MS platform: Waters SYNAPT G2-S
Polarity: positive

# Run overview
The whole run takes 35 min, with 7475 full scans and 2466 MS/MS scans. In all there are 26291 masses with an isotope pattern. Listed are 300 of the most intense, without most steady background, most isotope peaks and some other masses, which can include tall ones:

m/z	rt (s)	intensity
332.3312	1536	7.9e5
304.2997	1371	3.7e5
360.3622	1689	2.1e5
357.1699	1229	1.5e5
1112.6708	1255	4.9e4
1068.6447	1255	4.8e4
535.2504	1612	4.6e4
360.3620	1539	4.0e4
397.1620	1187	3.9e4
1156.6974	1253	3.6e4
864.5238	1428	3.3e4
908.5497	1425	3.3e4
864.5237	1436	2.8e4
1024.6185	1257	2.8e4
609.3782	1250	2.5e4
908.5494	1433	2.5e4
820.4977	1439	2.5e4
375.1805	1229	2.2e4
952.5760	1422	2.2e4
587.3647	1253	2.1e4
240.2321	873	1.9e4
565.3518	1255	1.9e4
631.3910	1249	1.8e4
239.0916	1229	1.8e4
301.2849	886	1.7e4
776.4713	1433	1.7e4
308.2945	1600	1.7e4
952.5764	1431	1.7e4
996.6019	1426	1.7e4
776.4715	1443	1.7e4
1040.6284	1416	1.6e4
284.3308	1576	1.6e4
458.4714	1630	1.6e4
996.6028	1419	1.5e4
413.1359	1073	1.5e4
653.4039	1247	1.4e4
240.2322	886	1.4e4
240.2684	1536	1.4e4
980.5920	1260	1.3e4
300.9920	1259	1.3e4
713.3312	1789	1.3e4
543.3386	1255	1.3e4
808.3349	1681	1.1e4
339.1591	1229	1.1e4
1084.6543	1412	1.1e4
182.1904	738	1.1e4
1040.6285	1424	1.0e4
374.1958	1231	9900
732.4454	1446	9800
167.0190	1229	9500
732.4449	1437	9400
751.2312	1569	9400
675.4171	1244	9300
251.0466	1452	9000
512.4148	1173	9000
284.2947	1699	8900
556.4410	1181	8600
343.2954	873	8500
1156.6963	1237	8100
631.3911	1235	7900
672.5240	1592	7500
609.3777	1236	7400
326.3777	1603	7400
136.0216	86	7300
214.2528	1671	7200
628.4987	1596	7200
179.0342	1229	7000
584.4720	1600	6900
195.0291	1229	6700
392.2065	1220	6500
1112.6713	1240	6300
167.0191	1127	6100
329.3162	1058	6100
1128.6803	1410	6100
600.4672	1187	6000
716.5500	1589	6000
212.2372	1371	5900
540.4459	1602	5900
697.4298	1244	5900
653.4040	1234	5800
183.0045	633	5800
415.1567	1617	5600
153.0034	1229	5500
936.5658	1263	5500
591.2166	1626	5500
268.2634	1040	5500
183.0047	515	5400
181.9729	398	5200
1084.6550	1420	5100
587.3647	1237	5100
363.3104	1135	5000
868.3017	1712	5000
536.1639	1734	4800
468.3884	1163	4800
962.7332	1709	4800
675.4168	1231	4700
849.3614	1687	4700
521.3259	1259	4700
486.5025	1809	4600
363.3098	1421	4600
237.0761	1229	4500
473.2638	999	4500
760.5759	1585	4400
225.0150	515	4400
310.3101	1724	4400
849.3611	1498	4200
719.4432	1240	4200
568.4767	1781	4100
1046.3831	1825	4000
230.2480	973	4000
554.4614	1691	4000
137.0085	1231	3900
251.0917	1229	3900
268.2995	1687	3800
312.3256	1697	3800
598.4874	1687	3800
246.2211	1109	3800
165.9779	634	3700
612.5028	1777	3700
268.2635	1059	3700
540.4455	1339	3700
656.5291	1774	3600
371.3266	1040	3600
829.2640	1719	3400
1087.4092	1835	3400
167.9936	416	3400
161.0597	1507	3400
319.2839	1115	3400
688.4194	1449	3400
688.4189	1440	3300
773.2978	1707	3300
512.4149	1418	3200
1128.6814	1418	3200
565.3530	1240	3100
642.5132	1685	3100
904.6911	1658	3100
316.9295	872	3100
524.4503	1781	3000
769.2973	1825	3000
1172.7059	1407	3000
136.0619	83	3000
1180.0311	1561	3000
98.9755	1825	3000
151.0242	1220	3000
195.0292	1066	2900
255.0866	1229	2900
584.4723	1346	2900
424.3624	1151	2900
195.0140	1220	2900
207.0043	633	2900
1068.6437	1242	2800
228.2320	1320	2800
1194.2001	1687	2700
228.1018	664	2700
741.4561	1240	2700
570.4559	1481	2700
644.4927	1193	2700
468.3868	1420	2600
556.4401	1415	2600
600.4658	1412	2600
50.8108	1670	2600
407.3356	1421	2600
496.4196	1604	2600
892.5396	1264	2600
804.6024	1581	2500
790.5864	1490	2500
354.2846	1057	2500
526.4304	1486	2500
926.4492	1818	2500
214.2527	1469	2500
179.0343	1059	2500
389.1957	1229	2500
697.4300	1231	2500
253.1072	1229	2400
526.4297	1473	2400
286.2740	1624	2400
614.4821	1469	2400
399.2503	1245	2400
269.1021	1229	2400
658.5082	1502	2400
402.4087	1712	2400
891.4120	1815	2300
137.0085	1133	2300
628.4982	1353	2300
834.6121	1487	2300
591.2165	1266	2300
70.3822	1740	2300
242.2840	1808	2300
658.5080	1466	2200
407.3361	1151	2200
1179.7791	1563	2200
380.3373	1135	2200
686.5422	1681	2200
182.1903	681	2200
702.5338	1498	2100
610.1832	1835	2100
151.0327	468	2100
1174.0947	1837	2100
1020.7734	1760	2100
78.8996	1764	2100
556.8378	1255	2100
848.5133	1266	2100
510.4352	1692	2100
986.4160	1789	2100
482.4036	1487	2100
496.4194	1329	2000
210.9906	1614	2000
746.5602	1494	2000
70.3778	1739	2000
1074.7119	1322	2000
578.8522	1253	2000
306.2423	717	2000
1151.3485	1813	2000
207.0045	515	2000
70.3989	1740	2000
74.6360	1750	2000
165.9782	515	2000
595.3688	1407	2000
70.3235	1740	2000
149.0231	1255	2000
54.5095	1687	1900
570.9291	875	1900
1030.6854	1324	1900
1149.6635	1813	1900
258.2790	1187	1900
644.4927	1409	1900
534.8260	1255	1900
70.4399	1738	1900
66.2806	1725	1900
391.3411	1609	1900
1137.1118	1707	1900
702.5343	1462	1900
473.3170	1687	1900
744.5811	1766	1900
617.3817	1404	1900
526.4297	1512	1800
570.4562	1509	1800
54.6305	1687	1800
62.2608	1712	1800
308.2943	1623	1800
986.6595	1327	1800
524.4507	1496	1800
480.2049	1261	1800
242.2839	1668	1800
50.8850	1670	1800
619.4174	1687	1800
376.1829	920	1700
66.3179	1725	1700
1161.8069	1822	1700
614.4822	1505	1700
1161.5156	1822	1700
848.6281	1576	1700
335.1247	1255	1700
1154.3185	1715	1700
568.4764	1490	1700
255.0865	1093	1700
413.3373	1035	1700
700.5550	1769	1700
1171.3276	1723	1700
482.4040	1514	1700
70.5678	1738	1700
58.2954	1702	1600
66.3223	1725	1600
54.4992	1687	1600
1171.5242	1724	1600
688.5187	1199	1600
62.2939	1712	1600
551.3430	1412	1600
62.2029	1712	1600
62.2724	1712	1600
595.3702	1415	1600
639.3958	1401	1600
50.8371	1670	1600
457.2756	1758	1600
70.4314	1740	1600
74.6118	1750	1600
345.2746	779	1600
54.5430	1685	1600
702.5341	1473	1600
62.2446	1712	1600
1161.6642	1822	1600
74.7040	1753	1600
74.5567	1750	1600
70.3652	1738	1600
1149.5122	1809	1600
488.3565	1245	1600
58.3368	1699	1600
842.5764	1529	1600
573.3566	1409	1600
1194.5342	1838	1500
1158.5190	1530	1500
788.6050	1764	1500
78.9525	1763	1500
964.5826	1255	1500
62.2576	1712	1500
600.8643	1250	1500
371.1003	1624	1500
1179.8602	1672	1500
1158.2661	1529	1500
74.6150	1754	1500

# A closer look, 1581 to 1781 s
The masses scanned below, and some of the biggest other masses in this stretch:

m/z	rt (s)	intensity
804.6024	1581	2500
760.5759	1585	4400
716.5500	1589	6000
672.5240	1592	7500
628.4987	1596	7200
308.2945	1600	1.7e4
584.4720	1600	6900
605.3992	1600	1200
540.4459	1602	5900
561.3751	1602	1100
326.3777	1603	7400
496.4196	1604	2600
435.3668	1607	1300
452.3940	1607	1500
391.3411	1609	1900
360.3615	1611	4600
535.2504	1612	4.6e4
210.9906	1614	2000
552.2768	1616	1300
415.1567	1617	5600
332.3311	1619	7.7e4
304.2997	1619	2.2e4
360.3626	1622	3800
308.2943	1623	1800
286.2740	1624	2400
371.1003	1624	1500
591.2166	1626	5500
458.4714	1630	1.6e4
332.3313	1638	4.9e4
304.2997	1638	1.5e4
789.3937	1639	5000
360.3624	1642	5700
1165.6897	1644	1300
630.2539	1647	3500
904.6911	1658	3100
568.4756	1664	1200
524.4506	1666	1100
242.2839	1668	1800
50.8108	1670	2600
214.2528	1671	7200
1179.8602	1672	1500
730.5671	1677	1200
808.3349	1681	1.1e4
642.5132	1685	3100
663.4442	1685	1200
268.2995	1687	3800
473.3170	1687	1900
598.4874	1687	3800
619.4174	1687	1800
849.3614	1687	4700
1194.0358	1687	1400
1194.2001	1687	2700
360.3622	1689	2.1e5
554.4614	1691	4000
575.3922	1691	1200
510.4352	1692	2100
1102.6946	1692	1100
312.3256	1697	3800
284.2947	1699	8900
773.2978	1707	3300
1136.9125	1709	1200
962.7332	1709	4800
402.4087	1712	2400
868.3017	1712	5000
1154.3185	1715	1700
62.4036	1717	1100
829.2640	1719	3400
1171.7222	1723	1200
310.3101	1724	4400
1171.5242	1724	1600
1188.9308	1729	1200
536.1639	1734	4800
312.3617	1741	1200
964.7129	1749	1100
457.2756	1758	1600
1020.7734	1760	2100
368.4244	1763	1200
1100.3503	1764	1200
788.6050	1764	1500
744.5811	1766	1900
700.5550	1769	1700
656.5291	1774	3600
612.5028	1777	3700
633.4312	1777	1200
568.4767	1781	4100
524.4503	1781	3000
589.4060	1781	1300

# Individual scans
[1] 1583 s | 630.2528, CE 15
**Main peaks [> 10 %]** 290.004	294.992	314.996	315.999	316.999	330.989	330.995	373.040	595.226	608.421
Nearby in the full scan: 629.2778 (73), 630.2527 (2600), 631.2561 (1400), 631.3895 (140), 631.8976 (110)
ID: Candidate ion formulas, none certain: C32H40NO12+, score 0.42.

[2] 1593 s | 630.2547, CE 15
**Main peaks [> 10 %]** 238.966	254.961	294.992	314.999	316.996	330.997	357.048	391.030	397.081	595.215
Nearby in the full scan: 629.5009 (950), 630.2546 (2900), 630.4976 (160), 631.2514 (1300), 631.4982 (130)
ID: Candidate ion formulas, none certain: C32H40NO12+, score 0.30. Precursor loses H2O + NH3 to 595.215.

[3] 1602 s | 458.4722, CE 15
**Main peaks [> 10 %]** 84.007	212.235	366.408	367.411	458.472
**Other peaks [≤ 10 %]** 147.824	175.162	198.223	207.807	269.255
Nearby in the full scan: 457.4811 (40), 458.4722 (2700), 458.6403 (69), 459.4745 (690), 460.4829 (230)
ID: Tentatively benzyl-didodecyl-methylazanium, CCCCCCCCCCCC[N+](C)(CCCCCCCCCCCC)Cc1ccccc1 or a related isomer (C32H60N, [M]+).

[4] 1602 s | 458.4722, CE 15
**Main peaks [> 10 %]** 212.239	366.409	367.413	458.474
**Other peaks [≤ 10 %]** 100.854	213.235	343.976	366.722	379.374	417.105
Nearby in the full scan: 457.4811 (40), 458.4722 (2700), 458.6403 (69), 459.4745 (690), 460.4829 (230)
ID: Tentatively benzyl-didodecyl-methylazanium, CCCCCCCCCCCC[N+](C)(CCCCCCCCCCCC)Cc1ccccc1 or a related isomer (C32H60N, [M]+). Estimated probability 0.51. Class: Benzene and substituted derivatives.

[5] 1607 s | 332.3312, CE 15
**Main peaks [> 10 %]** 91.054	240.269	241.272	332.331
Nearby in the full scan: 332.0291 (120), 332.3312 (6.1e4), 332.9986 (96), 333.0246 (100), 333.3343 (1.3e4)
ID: Likely Benzyl-dimethyl-tetradecylammonium, CCCCCCCCCCCCCC[N+](C)(C)Cc1ccccc1 or a close isomer (C23H42N, [M]+). Estimated probability 0.90. Class: Benzene and substituted derivatives. A better scan would help confirm this.

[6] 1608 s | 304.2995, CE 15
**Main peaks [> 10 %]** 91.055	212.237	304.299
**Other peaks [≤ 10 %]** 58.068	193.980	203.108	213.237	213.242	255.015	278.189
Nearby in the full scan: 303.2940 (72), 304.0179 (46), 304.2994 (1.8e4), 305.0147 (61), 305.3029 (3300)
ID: Ion formula probably C21H38N+. This spectrum alone may not be enough to confirm it. Estimated probability 0.63.
Possible structures for C21H38N [M]+ (probability):
47% Benzododecinium, CCCCCCCCCCCC[N+](C)(C)Cc1ccccc1
53% something else

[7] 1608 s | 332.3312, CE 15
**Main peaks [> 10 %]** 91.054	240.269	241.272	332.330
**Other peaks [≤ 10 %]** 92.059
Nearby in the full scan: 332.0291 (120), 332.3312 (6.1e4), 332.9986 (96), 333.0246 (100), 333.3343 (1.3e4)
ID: Fragment formulas: 240.269 C16H34N+, 91.054 C7H7+. Tentatively Benzyl-dimethyl-tetradecylammonium, CCCCCCCCCCCCCC[N+](C)(C)Cc1ccccc1 or a related isomer (C23H42N, [M]+). Estimated probability 0.58. Class: Benzene and substituted derivatives.

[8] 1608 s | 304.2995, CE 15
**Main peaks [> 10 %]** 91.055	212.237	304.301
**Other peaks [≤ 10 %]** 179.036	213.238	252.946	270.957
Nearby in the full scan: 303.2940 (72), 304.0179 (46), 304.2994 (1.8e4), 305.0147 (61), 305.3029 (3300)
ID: Candidate ion formulas, none certain: C21H38N+, score 0.39.

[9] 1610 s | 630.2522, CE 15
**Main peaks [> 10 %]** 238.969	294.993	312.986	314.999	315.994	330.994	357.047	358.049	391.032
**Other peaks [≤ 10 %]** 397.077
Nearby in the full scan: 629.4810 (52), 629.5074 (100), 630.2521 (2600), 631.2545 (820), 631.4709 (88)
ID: Candidate ion formulas, none certain: C32H40NO12+, score 0.25.

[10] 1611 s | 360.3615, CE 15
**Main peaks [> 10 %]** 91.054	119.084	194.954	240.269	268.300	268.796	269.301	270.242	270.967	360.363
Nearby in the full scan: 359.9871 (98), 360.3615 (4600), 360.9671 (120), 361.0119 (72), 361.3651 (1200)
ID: Assigned product ions: 268.300 C18H38N+, 240.269 C16H34N+. Tentatively Cetalkonium, CCCCCCCCCCCCCCCC[N+](C)(C)Cc1ccccc1 or a related isomer (C25H46N, [M]+).

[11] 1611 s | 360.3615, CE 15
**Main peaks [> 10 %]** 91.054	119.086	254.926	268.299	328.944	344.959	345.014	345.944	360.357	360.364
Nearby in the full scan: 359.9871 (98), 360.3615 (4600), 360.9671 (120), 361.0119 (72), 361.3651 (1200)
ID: Tentatively Cetalkonium, CCCCCCCCCCCCCCCC[N+](C)(C)Cc1ccccc1 or a related isomer (C25H46N, [M]+).

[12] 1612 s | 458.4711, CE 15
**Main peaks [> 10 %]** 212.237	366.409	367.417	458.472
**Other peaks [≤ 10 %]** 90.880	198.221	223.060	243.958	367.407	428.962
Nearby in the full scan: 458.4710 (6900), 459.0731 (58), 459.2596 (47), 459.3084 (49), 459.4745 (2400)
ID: C32H60N+; most likely C32H60N as [M]+. No structure assigned. Estimated probability 0.74. Class: Benzene and substituted derivatives.
Possible structures for C32H60N [M]+ (probability):
38% benzyl-didodecyl-methylazanium, CCCCCCCCCCCC[N+](C)(CCCCCCCCCCCC)Cc1ccccc1
17% benzyl-dimethyl-tricosylazanium, CCCCCCCCCCCCCCCCCCCCCCC[N+](C)(C)Cc1ccccc1
45% something else

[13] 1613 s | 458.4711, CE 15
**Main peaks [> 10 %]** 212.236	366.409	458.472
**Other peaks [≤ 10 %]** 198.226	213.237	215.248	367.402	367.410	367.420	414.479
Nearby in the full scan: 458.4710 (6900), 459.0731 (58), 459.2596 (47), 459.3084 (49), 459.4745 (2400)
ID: Ion formula probably C32H60N+. A better scan would help confirm this. Estimated probability 0.80.
Possible structures for C32H60N [M]+ (probability):
28% benzyl-didodecyl-methylazanium, CCCCCCCCCCCC[N+](C)(CCCCCCCCCCCC)Cc1ccccc1
12% benzyl-dimethyl-tricosylazanium, CCCCCCCCCCCCCCCCCCCCCCC[N+](C)(C)Cc1ccccc1
60% something else

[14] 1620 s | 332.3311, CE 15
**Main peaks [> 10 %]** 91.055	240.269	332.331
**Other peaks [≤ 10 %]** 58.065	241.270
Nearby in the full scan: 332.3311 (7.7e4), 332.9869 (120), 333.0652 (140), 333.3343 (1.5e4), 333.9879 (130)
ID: Tentatively Benzyl-dimethyl-tetradecylammonium, CCCCCCCCCCCCCC[N+](C)(C)Cc1ccccc1 or a related isomer (C23H42N, [M]+). Estimated probability 0.58. Class: Benzene and substituted derivatives.

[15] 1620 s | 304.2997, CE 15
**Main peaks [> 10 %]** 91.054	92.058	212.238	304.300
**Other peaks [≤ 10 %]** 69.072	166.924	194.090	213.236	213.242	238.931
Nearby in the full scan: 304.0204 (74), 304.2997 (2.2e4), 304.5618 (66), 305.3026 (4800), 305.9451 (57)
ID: Ion formula probably C21H38N+. This spectrum alone may not be enough to confirm it. Estimated probability 0.66.
Possible structures for C21H38N [M]+ (probability):
53% Benzododecinium, CCCCCCCCCCCC[N+](C)(C)Cc1ccccc1
47% something else

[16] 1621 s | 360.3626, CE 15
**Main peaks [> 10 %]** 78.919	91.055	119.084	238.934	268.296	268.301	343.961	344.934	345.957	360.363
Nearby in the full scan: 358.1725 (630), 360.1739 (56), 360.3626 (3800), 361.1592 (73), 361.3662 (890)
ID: Tentatively Cetalkonium, CCCCCCCCCCCCCCCC[N+](C)(C)Cc1ccccc1 or a related isomer (C25H46N, [M]+).

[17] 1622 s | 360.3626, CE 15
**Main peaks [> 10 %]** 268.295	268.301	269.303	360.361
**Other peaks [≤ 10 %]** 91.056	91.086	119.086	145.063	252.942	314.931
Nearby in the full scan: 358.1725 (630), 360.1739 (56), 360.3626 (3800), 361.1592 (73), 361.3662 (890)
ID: Ion formula probably C25H46N+.

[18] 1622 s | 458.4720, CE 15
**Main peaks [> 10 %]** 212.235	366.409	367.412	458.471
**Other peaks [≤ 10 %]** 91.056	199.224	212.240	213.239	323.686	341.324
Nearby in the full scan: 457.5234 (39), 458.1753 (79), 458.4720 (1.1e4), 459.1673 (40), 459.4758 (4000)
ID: Assigned product ions: 366.409 C25H52N+, 212.235 C14H30N+, 91.056 C7H7+. C32H60N+; most likely C32H60N as [M]+. No structure assigned. Estimated probability 0.74. Class: Benzene and substituted derivatives.
Possible structures for C32H60N [M]+ (probability):
38% benzyl-didodecyl-methylazanium, CCCCCCCCCCCC[N+](C)(CCCCCCCCCCCC)Cc1ccccc1
15% benzyl-dimethyl-tricosylazanium, CCCCCCCCCCCCCCCCCCCCCCC[N+](C)(C)Cc1ccccc1
47% something else

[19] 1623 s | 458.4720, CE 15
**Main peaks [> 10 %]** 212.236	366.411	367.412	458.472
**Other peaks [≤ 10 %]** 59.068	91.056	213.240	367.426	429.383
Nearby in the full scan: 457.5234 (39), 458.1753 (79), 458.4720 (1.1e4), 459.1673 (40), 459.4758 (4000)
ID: Likely benzyl-didodecyl-methylazanium, CCCCCCCCCCCC[N+](C)(CCCCCCCCCCCC)Cc1ccccc1 or a close isomer (C32H60N, [M]+). Estimated probability 0.73. Class: Benzene and substituted derivatives.

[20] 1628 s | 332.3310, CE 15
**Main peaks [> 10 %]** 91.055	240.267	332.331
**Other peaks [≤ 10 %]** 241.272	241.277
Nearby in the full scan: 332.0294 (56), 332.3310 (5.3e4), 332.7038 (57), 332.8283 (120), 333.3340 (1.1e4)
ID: Likely Benzyl-dimethyl-tetradecylammonium, CCCCCCCCCCCCCC[N+](C)(C)Cc1ccccc1 or a close isomer (C23H42N, [M]+). Estimated probability 0.90. Class: Benzene and substituted derivatives. A better scan would help confirm this.

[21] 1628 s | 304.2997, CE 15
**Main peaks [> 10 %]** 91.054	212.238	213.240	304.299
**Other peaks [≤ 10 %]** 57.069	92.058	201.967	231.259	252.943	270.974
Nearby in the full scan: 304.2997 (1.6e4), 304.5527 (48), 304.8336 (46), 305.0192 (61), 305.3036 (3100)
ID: Likely Benzododecinium, CCCCCCCCCCCC[N+](C)(C)Cc1ccccc1 or a close isomer (C21H38N, [M]+). Estimated probability 0.90. Class: Benzene and substituted derivatives. A better scan would help confirm this.

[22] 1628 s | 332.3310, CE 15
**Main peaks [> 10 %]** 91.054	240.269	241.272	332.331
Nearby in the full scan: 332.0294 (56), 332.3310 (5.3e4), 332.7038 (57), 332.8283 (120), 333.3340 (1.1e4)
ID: Likely Benzyl-dimethyl-tetradecylammonium, CCCCCCCCCCCCCC[N+](C)(C)Cc1ccccc1 or a close isomer (C23H42N, [M]+). Estimated probability 0.90. Class: Benzene and substituted derivatives. A better scan would help confirm this.

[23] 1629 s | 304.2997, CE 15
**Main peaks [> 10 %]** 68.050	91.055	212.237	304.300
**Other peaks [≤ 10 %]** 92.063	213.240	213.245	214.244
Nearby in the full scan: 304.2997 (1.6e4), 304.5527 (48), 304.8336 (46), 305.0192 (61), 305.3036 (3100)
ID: Fragment formulas: 212.237 C14H30N+, 91.055 C7H7+. Tentatively Benzododecinium, CCCCCCCCCCCC[N+](C)(C)Cc1ccccc1 or a related isomer (C21H38N, [M]+). Estimated probability 0.53. Class: Benzene and substituted derivatives.

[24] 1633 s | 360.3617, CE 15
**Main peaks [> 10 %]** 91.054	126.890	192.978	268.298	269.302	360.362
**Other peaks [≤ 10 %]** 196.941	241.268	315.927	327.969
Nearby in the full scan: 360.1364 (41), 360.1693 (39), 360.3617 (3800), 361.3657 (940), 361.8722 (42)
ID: Likely Cetalkonium, CCCCCCCCCCCCCCCC[N+](C)(C)Cc1ccccc1 or a close isomer (C25H46N, [M]+). Estimated probability 0.89. Class: Benzene and substituted derivatives. A better scan would help confirm this.
Possible structures (probability):
36% Cetalkonium, CCCCCCCCCCCCCCCC[N+](C)(C)Cc1ccccc1 as [M]+
3% N-benzyloctadecan-1-amine, CCCCCCCCCCCCCCCCCCNCc1ccccc1 as [M+H]+
61% something else

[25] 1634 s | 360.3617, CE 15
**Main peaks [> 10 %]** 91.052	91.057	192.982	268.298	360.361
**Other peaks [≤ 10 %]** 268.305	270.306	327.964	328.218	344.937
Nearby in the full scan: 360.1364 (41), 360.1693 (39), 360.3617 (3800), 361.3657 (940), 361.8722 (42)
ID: [M]+ of C25H46N: Cetalkonium, CCCCCCCCCCCCCCCC[N+](C)(C)Cc1ccccc1, or an isomer much like it.

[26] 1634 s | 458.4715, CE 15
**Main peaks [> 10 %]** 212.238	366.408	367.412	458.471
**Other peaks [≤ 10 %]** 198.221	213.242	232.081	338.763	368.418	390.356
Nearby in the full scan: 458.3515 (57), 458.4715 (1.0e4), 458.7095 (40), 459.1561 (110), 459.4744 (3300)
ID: C32H60N+; most likely C32H60N as [M]+. No structure assigned. Estimated probability 0.74. Class: Benzene and substituted derivatives.
Possible structures for C32H60N [M]+ (probability):
38% benzyl-didodecyl-methylazanium, CCCCCCCCCCCC[N+](C)(CCCCCCCCCCCC)Cc1ccccc1
20% benzyl-dimethyl-tricosylazanium, CCCCCCCCCCCCCCCCCCCCCCC[N+](C)(C)Cc1ccccc1
42% something else

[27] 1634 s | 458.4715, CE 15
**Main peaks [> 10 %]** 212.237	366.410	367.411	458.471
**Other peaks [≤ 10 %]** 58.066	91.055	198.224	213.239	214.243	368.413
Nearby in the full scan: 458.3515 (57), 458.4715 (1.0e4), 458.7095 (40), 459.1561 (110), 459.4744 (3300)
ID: Ion formula probably C32H60N+. A better scan would help confirm this. Estimated probability 0.72.
Possible structures for C32H60N [M]+ (probability):
24% benzyl-didodecyl-methylazanium, CCCCCCCCCCCC[N+](C)(CCCCCCCCCCCC)Cc1ccccc1
13% benzyl-dimethyl-tricosylazanium, CCCCCCCCCCCCCCCCCCCCCCC[N+](C)(C)Cc1ccccc1
63% something else

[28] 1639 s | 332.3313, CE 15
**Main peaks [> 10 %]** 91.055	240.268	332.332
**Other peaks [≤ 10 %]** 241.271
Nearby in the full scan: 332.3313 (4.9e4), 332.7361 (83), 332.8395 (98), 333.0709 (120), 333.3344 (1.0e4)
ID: Tentatively Benzyl-dimethyl-tetradecylammonium, CCCCCCCCCCCCCC[N+](C)(C)Cc1ccccc1 or a related isomer (C23H42N, [M]+). This spectrum alone may not be enough to confirm it. Estimated probability 0.59.

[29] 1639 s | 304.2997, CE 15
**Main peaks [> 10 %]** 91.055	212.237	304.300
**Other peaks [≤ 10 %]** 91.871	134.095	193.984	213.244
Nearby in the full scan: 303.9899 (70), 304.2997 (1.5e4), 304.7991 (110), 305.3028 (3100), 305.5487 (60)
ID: Likely Benzododecinium, CCCCCCCCCCCC[N+](C)(C)Cc1ccccc1 or a close isomer (C21H38N, [M]+). Estimated probability 0.90. Class: Benzene and substituted derivatives. A better scan would help confirm this.

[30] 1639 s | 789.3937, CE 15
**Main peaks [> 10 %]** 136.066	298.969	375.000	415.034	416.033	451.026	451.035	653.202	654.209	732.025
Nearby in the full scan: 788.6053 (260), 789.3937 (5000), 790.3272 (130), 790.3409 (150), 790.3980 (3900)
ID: No annotation.

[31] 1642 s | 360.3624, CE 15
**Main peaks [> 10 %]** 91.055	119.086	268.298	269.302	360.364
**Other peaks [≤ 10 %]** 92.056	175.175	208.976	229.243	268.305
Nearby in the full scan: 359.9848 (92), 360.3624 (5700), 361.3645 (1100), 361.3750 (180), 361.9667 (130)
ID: Likely Cetalkonium, CCCCCCCCCCCCCCCC[N+](C)(C)Cc1ccccc1 or a close isomer (C25H46N, [M]+). Estimated probability 0.89. Class: Benzene and substituted derivatives. A better scan would help confirm this.
Possible structures (probability):
36% Cetalkonium, CCCCCCCCCCCCCCCC[N+](C)(C)Cc1ccccc1 as [M]+
3% N-benzyloctadecan-1-amine, CCCCCCCCCCCCCCCCCCNCc1ccccc1 as [M+H]+
61% something else

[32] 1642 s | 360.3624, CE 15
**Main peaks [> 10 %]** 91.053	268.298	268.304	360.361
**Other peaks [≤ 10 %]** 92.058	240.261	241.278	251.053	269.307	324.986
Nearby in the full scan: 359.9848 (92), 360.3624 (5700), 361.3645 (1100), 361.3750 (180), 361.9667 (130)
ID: Peaks explained: 268.298 C18H38N+, 91.053 C7H7+. Tentatively Cetalkonium, CCCCCCCCCCCCCCCC[N+](C)(C)Cc1ccccc1 or a related isomer (C25H46N, [M]+). Estimated probability 0.62. Class: Benzene and substituted derivatives.

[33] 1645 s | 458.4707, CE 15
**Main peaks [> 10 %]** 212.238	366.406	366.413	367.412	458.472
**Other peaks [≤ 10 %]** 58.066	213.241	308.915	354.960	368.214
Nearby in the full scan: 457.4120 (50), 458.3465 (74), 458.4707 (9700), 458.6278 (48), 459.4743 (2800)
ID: Tentatively benzyl-didodecyl-methylazanium, CCCCCCCCCCCC[N+](C)(CCCCCCCCCCCC)Cc1ccccc1 or a related isomer (C32H60N, [M]+). Estimated probability 0.61. Class: Benzene and substituted derivatives.

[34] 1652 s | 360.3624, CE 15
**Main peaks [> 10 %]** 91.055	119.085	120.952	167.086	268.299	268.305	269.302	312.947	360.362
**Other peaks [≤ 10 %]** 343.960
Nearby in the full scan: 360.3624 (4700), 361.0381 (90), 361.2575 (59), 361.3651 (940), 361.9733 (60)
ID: Tentatively Cetalkonium, CCCCCCCCCCCCCCCC[N+](C)(C)Cc1ccccc1 or a related isomer (C25H46N, [M]+).

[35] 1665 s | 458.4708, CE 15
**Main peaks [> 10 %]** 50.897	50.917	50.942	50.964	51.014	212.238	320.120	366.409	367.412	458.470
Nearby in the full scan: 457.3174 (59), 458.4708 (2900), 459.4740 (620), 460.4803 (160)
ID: Ion formula probably C32H60N+.

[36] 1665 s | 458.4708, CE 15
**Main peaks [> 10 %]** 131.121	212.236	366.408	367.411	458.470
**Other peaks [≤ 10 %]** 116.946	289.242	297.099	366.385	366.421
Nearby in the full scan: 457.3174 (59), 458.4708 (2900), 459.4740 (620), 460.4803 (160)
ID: Tentatively benzyl-didodecyl-methylazanium, CCCCCCCCCCCC[N+](C)(CCCCCCCCCCCC)Cc1ccccc1 or a related isomer (C32H60N, [M]+). Estimated probability 0.51.

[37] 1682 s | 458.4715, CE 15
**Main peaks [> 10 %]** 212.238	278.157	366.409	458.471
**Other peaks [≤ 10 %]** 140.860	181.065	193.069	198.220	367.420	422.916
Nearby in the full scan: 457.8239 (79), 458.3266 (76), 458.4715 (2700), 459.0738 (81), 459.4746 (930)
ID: C32H60N+; most likely C32H60N as [M]+. No structure assigned. Estimated probability 0.74. Class: Benzene and substituted derivatives.
Possible structures for C32H60N [M]+ (probability):
38% benzyl-didodecyl-methylazanium, CCCCCCCCCCCC[N+](C)(CCCCCCCCCCCC)Cc1ccccc1
16% benzyl-dimethyl-tricosylazanium, CCCCCCCCCCCCCCCCCCCCCCC[N+](C)(C)Cc1ccccc1
46% something else

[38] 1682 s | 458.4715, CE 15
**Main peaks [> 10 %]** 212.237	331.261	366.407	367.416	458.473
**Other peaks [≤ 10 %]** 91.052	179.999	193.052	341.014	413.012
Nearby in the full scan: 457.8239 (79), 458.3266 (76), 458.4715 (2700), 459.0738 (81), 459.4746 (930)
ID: C32H60N+; most likely C32H60N as [M]+. No structure assigned. Estimated probability 0.79.
Possible structures for C32H60N [M]+ (probability):
46% benzyl-didodecyl-methylazanium, CCCCCCCCCCCC[N+](C)(CCCCCCCCCCCC)Cc1ccccc1
19% benzyl-dimethyl-tricosylazanium, CCCCCCCCCCCCCCCCCCCCCCC[N+](C)(C)Cc1ccccc1
35% something else

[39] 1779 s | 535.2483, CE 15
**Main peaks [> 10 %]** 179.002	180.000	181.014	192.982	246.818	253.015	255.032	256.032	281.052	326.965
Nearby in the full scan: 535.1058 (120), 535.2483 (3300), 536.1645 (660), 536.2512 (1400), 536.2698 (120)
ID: Unknown.

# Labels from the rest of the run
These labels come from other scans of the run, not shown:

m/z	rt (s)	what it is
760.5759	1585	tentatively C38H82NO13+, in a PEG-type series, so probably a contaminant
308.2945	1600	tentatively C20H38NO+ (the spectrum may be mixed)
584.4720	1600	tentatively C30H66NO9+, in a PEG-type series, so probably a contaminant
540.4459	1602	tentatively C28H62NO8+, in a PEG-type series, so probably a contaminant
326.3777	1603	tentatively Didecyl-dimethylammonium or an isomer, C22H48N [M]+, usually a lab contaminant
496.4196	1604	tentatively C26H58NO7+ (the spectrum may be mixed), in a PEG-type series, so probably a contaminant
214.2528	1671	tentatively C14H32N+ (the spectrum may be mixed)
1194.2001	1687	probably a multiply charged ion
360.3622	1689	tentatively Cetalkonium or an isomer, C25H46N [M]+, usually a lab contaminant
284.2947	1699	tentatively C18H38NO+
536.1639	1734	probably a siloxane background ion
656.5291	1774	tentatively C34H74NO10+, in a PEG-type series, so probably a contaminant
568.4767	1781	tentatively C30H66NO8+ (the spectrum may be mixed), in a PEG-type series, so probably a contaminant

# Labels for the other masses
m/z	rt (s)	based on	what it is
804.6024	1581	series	likely a PEG-type polymer or detergent, one of a series with steps of C2H4O
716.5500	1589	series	likely a PEG-type polymer or detergent, one of a series with steps of C2H4O
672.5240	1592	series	likely a PEG-type polymer or detergent, one of a series with steps of C2H4O
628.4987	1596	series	likely a PEG-type polymer or detergent, one of a series with steps of C2H4O
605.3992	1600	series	likely a PEG-type polymer or detergent, one of a series with steps of C2H4O
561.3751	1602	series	likely a PEG-type polymer or detergent, one of a series with steps of C2H4O
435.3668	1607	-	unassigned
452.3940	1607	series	likely a PEG-type polymer or detergent, one of a series with steps of C2H4O
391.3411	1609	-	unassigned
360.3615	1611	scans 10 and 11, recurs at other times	tentatively Cetalkonium or an isomer, C25H46N [M]+, usually a lab contaminant (perhaps background, or a peak's tail)
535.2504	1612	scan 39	unassigned
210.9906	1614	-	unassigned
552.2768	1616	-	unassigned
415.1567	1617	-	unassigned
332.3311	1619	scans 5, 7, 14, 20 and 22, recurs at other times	likely Benzyl-dimethyl-tetradecylammonium or an isomer, C23H42N [M]+, usually a lab contaminant (perhaps background, or a peak's tail)
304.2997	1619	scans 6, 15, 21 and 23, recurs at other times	likely Benzododecinium or an isomer, C21H38N [M]+, usually a lab contaminant (perhaps background, or a peak's tail)
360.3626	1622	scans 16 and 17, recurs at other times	tentatively Cetalkonium or an isomer, C25H46N [M]+, usually a lab contaminant (perhaps background, or a peak's tail)
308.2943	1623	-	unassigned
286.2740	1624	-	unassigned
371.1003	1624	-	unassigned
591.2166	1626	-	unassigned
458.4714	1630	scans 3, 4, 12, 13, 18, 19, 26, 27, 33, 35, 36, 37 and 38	likely benzyl-didodecyl-methylazanium or an isomer, C32H60N [M]+, usually a lab contaminant
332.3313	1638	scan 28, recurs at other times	tentatively Benzyl-dimethyl-tetradecylammonium or an isomer, C23H42N [M]+, usually a lab contaminant (perhaps background, or a peak's tail)
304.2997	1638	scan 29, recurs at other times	likely Benzododecinium or an isomer, C21H38N [M]+, usually a lab contaminant (perhaps background, or a peak's tail)
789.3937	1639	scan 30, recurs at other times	unassigned (perhaps background, or a peak's tail)
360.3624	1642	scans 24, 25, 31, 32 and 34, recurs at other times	likely Cetalkonium or an isomer, C25H46N [M]+, usually a lab contaminant (perhaps background, or a peak's tail)
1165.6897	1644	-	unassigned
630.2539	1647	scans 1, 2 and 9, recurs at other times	unassigned (perhaps background, or a peak's tail)
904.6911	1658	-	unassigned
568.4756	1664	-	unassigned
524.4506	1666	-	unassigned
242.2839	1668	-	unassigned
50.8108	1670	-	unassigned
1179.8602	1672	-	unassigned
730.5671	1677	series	likely a PEG-type polymer or detergent, one of a series with steps of C2H4O
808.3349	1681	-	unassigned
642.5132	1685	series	likely a PEG-type polymer or detergent, one of a series with steps of C2H4O
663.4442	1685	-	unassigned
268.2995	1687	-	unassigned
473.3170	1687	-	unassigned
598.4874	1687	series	likely a PEG-type polymer or detergent, one of a series with steps of C2H4O
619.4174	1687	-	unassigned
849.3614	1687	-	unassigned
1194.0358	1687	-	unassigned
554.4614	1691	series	likely a PEG-type polymer or detergent, one of a series with steps of C2H4O
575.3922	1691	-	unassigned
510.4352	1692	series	likely a PEG-type polymer or detergent, one of a series with steps of C2H4O
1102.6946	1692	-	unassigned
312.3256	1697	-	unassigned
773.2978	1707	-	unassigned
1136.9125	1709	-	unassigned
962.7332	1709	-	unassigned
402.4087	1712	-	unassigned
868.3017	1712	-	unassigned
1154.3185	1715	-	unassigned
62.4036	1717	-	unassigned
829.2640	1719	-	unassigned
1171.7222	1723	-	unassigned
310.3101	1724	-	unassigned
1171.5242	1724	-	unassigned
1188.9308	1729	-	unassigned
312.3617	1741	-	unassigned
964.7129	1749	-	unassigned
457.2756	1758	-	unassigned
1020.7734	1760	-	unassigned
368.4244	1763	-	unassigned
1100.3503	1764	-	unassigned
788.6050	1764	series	likely a PEG-type polymer or detergent, one of a series with steps of C2H4O
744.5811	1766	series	likely a PEG-type polymer or detergent, one of a series with steps of C2H4O
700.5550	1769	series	likely a PEG-type polymer or detergent, one of a series with steps of C2H4O
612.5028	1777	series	likely a PEG-type polymer or detergent, one of a series with steps of C2H4O
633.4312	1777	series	likely a PEG-type polymer or detergent, one of a series with steps of C2H4O
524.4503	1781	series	likely a PEG-type polymer or detergent, one of a series with steps of C2H4O
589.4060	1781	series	likely a PEG-type polymer or detergent, one of a series with steps of C2H4O